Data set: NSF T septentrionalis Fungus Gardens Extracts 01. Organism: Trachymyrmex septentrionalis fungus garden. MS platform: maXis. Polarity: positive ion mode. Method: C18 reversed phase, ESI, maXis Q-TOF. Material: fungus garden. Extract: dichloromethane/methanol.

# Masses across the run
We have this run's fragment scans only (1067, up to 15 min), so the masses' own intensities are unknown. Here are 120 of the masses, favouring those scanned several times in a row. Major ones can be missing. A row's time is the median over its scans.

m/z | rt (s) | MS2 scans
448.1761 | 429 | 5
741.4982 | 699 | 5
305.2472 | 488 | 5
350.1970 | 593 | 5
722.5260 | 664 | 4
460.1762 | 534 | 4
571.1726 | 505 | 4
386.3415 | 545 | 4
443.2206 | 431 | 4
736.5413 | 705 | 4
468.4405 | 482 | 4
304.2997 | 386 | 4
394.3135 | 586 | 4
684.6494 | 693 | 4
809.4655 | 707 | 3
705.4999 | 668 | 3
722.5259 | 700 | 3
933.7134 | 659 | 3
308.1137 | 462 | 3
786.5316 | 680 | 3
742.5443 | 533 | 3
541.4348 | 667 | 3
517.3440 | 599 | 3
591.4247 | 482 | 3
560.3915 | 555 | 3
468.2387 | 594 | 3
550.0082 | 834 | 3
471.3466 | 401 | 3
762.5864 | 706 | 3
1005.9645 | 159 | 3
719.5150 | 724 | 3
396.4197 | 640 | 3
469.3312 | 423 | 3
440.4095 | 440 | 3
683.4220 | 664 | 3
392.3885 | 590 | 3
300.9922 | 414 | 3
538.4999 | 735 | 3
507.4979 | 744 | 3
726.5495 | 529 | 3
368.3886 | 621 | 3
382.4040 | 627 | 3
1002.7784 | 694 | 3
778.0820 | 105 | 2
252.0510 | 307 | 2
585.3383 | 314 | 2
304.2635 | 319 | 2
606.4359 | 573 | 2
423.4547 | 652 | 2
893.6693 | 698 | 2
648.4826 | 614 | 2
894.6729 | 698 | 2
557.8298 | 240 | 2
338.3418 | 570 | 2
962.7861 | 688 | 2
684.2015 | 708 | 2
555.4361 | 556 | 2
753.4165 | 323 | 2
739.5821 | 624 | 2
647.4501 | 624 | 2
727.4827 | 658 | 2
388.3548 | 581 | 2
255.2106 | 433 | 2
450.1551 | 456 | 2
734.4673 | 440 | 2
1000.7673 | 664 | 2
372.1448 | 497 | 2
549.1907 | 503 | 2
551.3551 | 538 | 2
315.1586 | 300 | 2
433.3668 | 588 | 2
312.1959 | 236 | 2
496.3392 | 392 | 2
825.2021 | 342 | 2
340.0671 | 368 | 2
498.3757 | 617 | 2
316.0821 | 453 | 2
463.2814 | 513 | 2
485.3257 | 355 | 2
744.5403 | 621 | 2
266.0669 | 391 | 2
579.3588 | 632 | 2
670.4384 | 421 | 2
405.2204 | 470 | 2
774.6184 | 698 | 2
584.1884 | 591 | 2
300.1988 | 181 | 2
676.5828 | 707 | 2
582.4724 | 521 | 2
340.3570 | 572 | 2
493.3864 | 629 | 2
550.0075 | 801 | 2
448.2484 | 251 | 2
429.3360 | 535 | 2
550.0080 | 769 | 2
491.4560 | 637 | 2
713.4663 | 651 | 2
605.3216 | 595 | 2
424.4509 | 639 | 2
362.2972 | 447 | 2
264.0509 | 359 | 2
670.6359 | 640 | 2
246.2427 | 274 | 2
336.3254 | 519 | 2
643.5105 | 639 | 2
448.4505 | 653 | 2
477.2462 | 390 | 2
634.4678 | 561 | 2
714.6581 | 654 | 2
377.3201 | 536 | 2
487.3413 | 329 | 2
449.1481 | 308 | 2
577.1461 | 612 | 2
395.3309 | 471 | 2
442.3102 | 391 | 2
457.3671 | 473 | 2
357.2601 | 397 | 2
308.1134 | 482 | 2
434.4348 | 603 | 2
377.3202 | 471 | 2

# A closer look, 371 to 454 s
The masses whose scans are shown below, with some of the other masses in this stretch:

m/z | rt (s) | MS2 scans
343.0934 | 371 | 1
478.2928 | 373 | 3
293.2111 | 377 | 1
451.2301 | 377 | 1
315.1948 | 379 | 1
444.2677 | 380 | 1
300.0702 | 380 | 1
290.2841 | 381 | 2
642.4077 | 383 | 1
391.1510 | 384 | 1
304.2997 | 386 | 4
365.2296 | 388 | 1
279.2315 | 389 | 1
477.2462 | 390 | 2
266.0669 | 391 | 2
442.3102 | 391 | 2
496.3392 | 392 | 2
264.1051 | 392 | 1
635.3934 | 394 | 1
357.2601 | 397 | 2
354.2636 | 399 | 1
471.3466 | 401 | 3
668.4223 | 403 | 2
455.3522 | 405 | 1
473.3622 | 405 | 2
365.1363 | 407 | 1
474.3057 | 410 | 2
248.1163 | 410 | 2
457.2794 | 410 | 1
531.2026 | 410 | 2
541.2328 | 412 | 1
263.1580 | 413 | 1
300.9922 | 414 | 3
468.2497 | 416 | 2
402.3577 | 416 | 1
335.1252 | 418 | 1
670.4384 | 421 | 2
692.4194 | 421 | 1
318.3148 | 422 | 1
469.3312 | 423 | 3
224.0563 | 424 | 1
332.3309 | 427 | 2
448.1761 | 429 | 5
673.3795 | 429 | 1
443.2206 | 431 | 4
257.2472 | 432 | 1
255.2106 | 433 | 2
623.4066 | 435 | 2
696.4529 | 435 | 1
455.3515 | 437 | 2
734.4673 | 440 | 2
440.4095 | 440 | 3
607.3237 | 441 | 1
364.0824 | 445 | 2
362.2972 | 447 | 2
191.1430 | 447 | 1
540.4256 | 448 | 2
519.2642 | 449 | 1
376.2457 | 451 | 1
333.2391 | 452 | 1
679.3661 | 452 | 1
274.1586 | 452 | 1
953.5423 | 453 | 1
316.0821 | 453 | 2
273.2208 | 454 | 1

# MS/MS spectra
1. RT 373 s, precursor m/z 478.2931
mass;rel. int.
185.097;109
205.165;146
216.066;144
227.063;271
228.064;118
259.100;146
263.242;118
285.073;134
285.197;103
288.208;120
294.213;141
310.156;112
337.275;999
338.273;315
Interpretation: [M+H]+ of LPE 18:2, C23H44NO7P (rule-based lipid annotation).
Peaks: 337.275 C21H37O3+; 216.066 C12H10NO3+; 185.097 C13H13O+

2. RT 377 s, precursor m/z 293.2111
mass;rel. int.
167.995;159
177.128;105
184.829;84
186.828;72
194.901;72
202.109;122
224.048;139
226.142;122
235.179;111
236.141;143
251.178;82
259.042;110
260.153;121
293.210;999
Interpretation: Tentative composition C18H29O3+. This scan alone may not settle the call.

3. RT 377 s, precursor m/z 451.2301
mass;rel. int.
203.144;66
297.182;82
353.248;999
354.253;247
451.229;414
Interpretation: Tentative composition C22H36NaO8+. This ion alone may not settle the call. Some main peaks are unassigned, so the spectrum may be mixed.

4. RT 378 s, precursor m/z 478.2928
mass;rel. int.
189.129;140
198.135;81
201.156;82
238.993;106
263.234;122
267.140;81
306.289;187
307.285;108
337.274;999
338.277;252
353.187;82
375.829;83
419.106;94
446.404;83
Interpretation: Lipid: LPE 18:2 (C23H44NO7P, [M+H]+).
Peaks: 337.274 C21H37O3+

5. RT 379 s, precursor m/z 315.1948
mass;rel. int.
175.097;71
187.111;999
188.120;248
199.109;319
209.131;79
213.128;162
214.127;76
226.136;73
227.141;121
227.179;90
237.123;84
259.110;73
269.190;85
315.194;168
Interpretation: C20H27O3+; most likely C20H26O3 as [M+H]+. No structure assigned. Estimated probability 0.82.
Candidates for C20H26O3 [M+H]+, with the chance of each: CC(C)c1ccc2c(c1)C(=O)CC1C(C)(C(=O)O)CCCC21C 43%; 12-Oxograndiflorenic acid, C=C1CC23CCC4C(C)(C(=O)O)CCCC4(C)C2=CC(=O)C1C3 3%; none of these 54%
Peaks: 315.194 C20H27O3+ precursor; 269.190 C19H25O+ loss of CH2O2; 227.179 C17H23+ loss of C3H4O3; 213.128 C15H17O+; 188.120 C13H16O+•; 187.111 C13H15O+

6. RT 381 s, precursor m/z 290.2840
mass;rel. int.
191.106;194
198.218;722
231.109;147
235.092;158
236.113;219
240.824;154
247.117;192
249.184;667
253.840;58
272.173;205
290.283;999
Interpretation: Tentative composition C20H36N+. Some main peaks are unassigned, so the spectrum may be mixed.

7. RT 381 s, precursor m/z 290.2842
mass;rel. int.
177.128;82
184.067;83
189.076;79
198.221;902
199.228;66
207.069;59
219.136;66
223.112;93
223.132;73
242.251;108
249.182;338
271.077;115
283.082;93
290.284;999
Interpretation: Tentative composition C20H36N+. Estimated probability 0.83.
Peaks: 290.284 C20H36N+ precursor; 198.221 C13H28N+ loss of C7H8

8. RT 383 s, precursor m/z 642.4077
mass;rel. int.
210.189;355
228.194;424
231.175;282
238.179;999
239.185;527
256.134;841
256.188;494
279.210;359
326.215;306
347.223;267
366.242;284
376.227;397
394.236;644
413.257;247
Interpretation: Tentative composition C31H56N5O9+. This scan alone may not settle the call. Estimated probability 0.77.
Candidates for C31H55N5O9 [M+H]+, with the chance of each: Stephensiolide D, CCCCCCCCCC(=O)NC1C(=O)NC(CO)C(=O)NC(CO)C(=O)NC(C(C)C)C(=O)NC(C(C)CC)C(=O)OC1C 21%; none of these 79%
Peaks: 394.236 C22H34O6+•; 347.223 C22H27N4+; 279.210 C21H27+; 256.134 C16H18NO2+; 239.185 C12H23N4O+; 231.175 C16H23O+

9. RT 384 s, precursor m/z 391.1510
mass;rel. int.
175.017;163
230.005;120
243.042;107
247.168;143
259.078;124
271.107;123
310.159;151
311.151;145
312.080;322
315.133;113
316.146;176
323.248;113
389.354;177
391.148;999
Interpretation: Unknown.

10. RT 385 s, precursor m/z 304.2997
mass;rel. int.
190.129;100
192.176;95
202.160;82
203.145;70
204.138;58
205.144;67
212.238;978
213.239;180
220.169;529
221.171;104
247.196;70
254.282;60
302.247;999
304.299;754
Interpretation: Ion formula C21H38N+; adduct and structure open.

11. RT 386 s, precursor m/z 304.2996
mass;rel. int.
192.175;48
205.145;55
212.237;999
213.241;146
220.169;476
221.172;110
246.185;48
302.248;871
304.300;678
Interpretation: [M]+ of C21H38N; probably Benzododecinium, CCCCCCCCCCCC[N+](C)(C)Cc1ccccc1 or a near isomer.

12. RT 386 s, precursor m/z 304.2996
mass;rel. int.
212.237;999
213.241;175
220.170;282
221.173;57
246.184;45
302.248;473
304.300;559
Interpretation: [M]+ of C21H38N; probably Benzododecinium, CCCCCCCCCCCC[N+](C)(C)Cc1ccccc1 or a near isomer. Estimated probability 0.71. Class: Benzene and substituted derivatives.
Peaks: 304.300 C21H38N+ precursor; 212.237 C14H30N+ loss of C7H8

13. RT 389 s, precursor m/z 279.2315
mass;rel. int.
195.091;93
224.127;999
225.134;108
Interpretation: Tentative composition C18H31O2+. Some main peaks are unassigned, so the spectrum may be mixed.

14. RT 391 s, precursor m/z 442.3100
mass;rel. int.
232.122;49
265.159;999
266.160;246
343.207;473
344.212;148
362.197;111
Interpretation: Tentative composition C31H40NO+. Estimated probability 0.54.
Peaks: 343.207 C25H27O+ loss of C6H13N; 265.159 C19H21O+

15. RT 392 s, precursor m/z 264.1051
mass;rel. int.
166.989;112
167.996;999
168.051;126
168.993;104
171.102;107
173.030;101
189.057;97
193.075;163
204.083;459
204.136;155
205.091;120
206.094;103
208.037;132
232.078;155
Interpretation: Losses from the precursor: CH4O to 232.078, C2H4O2 to 204.083.

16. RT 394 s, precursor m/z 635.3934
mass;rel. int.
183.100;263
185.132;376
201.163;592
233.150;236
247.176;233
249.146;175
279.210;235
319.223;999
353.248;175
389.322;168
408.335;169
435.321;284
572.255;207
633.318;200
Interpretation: Ion formula C39H55O7+; adduct and structure open. This scan alone may not settle the call. Some main peaks are unassigned, so the spectrum may be mixed.

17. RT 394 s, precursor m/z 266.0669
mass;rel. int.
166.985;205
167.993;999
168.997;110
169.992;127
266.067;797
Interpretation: [M+H]+ of C13H15NOS2; best candidate, uncertain: 2-(1,3-benzothiazol-2-ylsulfanyl)cyclohexan-1-ol, OC1CCCCC1Sc1nc2ccccc2s1. Estimated probability 0.61. Class: Benzothiazoles. This scan alone may not settle the call.
Candidates for C13H15NOS2 [M+H]+, with the chance of each: 2-(1,3-benzothiazol-2-ylsulfanyl)cyclohexan-1-ol, OC1CCCCC1Sc1nc2ccccc2s1 61%; none of these 39%
Peaks: 266.067 C13H16NOS2+ precursor; 167.993 C7H6NS2+ loss of C6H10O; 166.985 C7H5NS2+•

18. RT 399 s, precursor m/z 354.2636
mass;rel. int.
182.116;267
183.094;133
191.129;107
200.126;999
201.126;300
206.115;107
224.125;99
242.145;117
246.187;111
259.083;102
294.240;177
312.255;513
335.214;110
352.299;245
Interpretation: Tentative composition C20H36NO4+.

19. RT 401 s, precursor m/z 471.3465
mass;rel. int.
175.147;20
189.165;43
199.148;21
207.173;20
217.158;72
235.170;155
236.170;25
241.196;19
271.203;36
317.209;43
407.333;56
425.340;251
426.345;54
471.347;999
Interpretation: Ion formula C30H47O4+; adduct and structure open. This scan alone may not settle the call. Estimated probability 0.97.
Candidates for C30H46O4 [M+H]+, with the chance of each: enoxolone, CC1(C(=O)O)CCC2(C)CCC3(C)C(=CC(=O)C4C5(C)CCC(O)C(C)(C)C5CCC43C)C2C1 21%; Obtusilin, CC1CCC2(C(=O)O)CCC3(C)C(=CC(=O)C4C5(C)CCC(O)C(C)(C)C5CCC43C)C2C1C 7%; CC1(OC=O)CCC2(C)CCC3(C)C(=CC(=O)C4C5(C)CCC(O)C(C)(C)C5CCC43C)C2C1 5%; none of these 67%
Peaks: 471.347 C30H47O4+ precursor; 425.340 C29H45O2+ loss of CH2O2; 241.196 C18H25+; 235.170 C15H23O2+; 217.158 C15H21O+; 199.148 C15H19+

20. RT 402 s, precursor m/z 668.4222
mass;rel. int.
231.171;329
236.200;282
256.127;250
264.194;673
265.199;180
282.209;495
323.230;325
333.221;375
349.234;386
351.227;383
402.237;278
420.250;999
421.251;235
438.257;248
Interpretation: C33H58N5O9+; most likely C33H57N5O9 as [M+H]+. No structure assigned. Estimated probability 0.93. Class: Peptidomimetics. This scan alone may not settle the call.
Candidates for C33H57N5O9 [M+H]+, with the chance of each: Stephensiolide F, CCCCCCC=CCCCC(=O)NC1C(=O)NC(CO)C(=O)NC(CO)C(=O)NC(C(C)C)C(=O)NC(C(C)CC)C(=O)OC1C 24%; none of these 76%
Peaks: 402.237 C22H32N3O4+; 351.227 C19H31N2O4+; 349.234 C16H33N2O6+; 333.221 C24H29O+; 282.209 C19H26N2+•; 236.200 C15H26NO+; 231.171 C11H23N2O3+

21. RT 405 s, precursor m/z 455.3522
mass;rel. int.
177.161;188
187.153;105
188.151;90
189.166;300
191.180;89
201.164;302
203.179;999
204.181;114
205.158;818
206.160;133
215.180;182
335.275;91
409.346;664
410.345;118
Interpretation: Ion formula C30H47O3+; adduct and structure open. Estimated probability 1.00. Class: Prenol lipids.
Peaks: 409.346 C29H45O+ loss of CH2O2; 205.158 C14H21O+; 203.179 C15H23+; 201.164 C15H21+; 191.180 C14H23+

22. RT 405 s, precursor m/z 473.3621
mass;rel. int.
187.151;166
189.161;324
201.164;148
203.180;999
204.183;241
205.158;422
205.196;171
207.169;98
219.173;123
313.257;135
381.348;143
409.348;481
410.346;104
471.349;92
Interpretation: Ion formula C30H49O4+; adduct and structure open. This scan alone may not settle the call. Estimated probability 0.97.
Candidates for C30H48O4 [M+H]+, with the chance of each: Echinocystic acid, CC1(C)CCC2(C(=O)O)C(O)CC3(C)C(=CCC4C5(C)CCC(O)C(C)(C)C5CCC43C)C2C1 21%; Pomolic acid, CC1CCC2(C(=O)O)CCC3(C)C(=CCC4C5(C)CCC(O)C(C)(C)C5CCC43C)C2C1(C)O 7%; Corosolic acid, CC1CCC2(C(=O)O)CCC3(C)C(=CCC4C5(C)CC(O)C(O)C(C)(C)C5CCC43C)C2C1C 6%; Maslinic acid, CC1(C)CCC2(C(=O)O)CCC3(C)C(=CCC4C5(C)CC(O)C(O)C(C)(C)C5CCC43C)C2C1 3%; Siaresinol, CC1(C)CCC2(C(=O)O)CCC3(C)C(=CCC4C5(C)CCC(O)C(C)(C)C5CCC43C)C2C1O 3%; none of these 60%
Peaks: 409.348 C29H45O+ loss of CH2O2 + H2O; 205.158 C14H21O+; 203.180 C15H23+; 201.164 C15H21+

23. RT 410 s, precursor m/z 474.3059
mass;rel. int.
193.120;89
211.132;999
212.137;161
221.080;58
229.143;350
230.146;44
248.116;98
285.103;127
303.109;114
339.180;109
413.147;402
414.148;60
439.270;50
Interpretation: C24H44NO8+; most likely C24H40O8 as [M+NH4]+. No structure assigned. Estimated probability 0.98.
Peaks: 439.270 C24H39O7+ loss of H2O + NH3; 229.143 C12H21O4+; 221.080 C12H13O4+; 211.132 C12H19O3+

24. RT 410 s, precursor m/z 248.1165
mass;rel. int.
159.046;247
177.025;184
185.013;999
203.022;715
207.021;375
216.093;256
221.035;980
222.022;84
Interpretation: Reads as metal adduct ion. Estimated probability 0.53.

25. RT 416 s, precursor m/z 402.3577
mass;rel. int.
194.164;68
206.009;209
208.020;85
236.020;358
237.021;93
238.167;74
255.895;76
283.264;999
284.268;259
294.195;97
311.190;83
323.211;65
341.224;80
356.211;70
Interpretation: Tentative composition C23H48NO4+. Estimated probability 0.77.
Peaks: 283.264 C18H35O2+

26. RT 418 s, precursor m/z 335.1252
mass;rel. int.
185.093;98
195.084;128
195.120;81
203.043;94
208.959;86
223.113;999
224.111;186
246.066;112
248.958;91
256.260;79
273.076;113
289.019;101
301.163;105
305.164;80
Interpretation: Tentative composition C19H20NaO4+. Possibly formed in the source. Estimated probability 0.68.
Peaks: 246.066 C15H11NaO2+•; 223.113 C16H15O+; 185.093 C11H14NaO+

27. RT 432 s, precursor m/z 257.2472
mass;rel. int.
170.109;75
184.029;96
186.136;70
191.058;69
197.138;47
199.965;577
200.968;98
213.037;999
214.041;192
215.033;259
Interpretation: Tentative composition C16H33O2+. Some main peaks are unassigned, so the spectrum may be mixed.

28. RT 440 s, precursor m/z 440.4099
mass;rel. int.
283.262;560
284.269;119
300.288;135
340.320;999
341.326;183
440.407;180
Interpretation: C27H54NO3+; most likely C27H53NO3 as [M+H]+. No structure assigned. Estimated probability 0.91.
Candidates for C27H53NO3 [M+H]+, with the chance of each: CCCCCCCCCCCCCCCC(=O)OCCN1C(C)(C)CC(O)CC1(C)C (in silico) 20%; none of these 80%
Peaks: 440.407 C27H54NO3+ precursor; 340.320 C21H42NO2+; 283.262 C18H35O2+

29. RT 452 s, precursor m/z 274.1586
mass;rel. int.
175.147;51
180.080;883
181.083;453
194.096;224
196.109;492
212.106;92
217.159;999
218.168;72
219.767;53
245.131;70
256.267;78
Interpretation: Ion formula C20H20N+; adduct and structure open. This scan alone may not settle the call. Some main peaks are unassigned, so the spectrum may be mixed.

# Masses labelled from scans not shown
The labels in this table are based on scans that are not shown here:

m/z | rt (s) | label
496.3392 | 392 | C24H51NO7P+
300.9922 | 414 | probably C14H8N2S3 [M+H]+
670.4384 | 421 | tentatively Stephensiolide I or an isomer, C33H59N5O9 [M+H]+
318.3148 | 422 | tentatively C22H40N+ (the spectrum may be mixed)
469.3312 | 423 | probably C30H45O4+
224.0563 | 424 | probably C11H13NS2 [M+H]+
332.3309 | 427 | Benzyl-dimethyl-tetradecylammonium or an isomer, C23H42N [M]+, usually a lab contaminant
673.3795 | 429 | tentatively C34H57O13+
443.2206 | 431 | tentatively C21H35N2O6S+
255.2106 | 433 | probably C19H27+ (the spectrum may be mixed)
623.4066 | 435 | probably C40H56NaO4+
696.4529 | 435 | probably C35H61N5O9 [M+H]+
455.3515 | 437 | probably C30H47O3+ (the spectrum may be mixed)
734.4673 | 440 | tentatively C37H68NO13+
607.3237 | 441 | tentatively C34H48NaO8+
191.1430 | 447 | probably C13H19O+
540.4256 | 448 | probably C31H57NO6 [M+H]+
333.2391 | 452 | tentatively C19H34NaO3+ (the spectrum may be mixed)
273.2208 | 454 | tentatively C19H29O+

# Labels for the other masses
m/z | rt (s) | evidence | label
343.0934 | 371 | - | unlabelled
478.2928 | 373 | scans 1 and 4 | LPE 18:2, C23H44NO7P [M+H]+
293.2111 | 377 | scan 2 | tentatively C18H29O3+
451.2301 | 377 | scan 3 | tentatively C22H36NaO8+ (the spectrum may be mixed)
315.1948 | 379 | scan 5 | probably C20H26O3 [M+H]+
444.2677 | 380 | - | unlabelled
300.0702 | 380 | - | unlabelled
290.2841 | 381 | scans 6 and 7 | tentatively C20H36N+ (the spectrum may be mixed)
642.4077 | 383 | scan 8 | tentatively C31H56N5O9+
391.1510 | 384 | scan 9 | unlabelled
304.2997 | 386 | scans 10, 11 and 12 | likely Benzododecinium or an isomer, C21H38N [M]+, usually a lab contaminant
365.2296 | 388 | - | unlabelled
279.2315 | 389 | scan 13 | tentatively C18H31O2+ (the spectrum may be mixed)
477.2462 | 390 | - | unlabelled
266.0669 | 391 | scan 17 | tentatively 2-(1,3-benzothiazol-2-ylsulfanyl)cyclohexan-1-ol, C13H15NOS2 [M+H]+, usually a lab contaminant
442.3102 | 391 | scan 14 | tentatively C31H40NO+
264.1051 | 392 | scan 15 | unlabelled
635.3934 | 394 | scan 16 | probably C39H55O7+ (the spectrum may be mixed)
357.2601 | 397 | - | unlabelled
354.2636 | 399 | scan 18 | tentatively C20H36NO4+
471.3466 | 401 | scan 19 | probably C30H47O4+
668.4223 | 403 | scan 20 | probably C33H57N5O9 [M+H]+
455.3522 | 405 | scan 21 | C30H47O3+
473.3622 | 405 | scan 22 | probably C30H49O4+
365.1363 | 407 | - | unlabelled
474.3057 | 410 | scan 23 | probably C24H40O8 [M+NH4]+
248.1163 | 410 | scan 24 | probably a metal adduct ion
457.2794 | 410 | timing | probably [M+H]+ of the molecule that gives 474.3057 (C24H40O8)
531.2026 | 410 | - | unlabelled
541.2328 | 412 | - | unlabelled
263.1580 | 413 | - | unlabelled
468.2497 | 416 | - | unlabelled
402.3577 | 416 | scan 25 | tentatively C23H48NO4+
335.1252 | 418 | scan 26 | tentatively C19H20NaO4+
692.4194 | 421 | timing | probably [M+Na]+ of the molecule that gives 670.4384 (tentatively Stephensiolide I or an isomer)
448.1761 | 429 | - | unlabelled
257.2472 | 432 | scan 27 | tentatively C16H33O2+ (the spectrum may be mixed)
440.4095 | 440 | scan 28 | probably C27H53NO3 [M+H]+
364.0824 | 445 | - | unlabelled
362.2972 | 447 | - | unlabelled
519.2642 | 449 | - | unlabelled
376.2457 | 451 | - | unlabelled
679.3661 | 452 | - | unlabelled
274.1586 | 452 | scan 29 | probably C20H20N+ (the spectrum may be mixed)
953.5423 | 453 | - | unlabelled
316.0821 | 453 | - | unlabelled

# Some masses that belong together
- At 410 s, 2 masses probably come from one molecule, C24H40O8: 474.3057 [M+NH4]+ and 457.2794 [M+H]+.
- At 421 s, 2 masses probably come from one molecule, tentatively Stephensiolide I or an isomer (C33H59N5O9): 670.4384 [M+H]+ and 692.4194 [M+Na]+.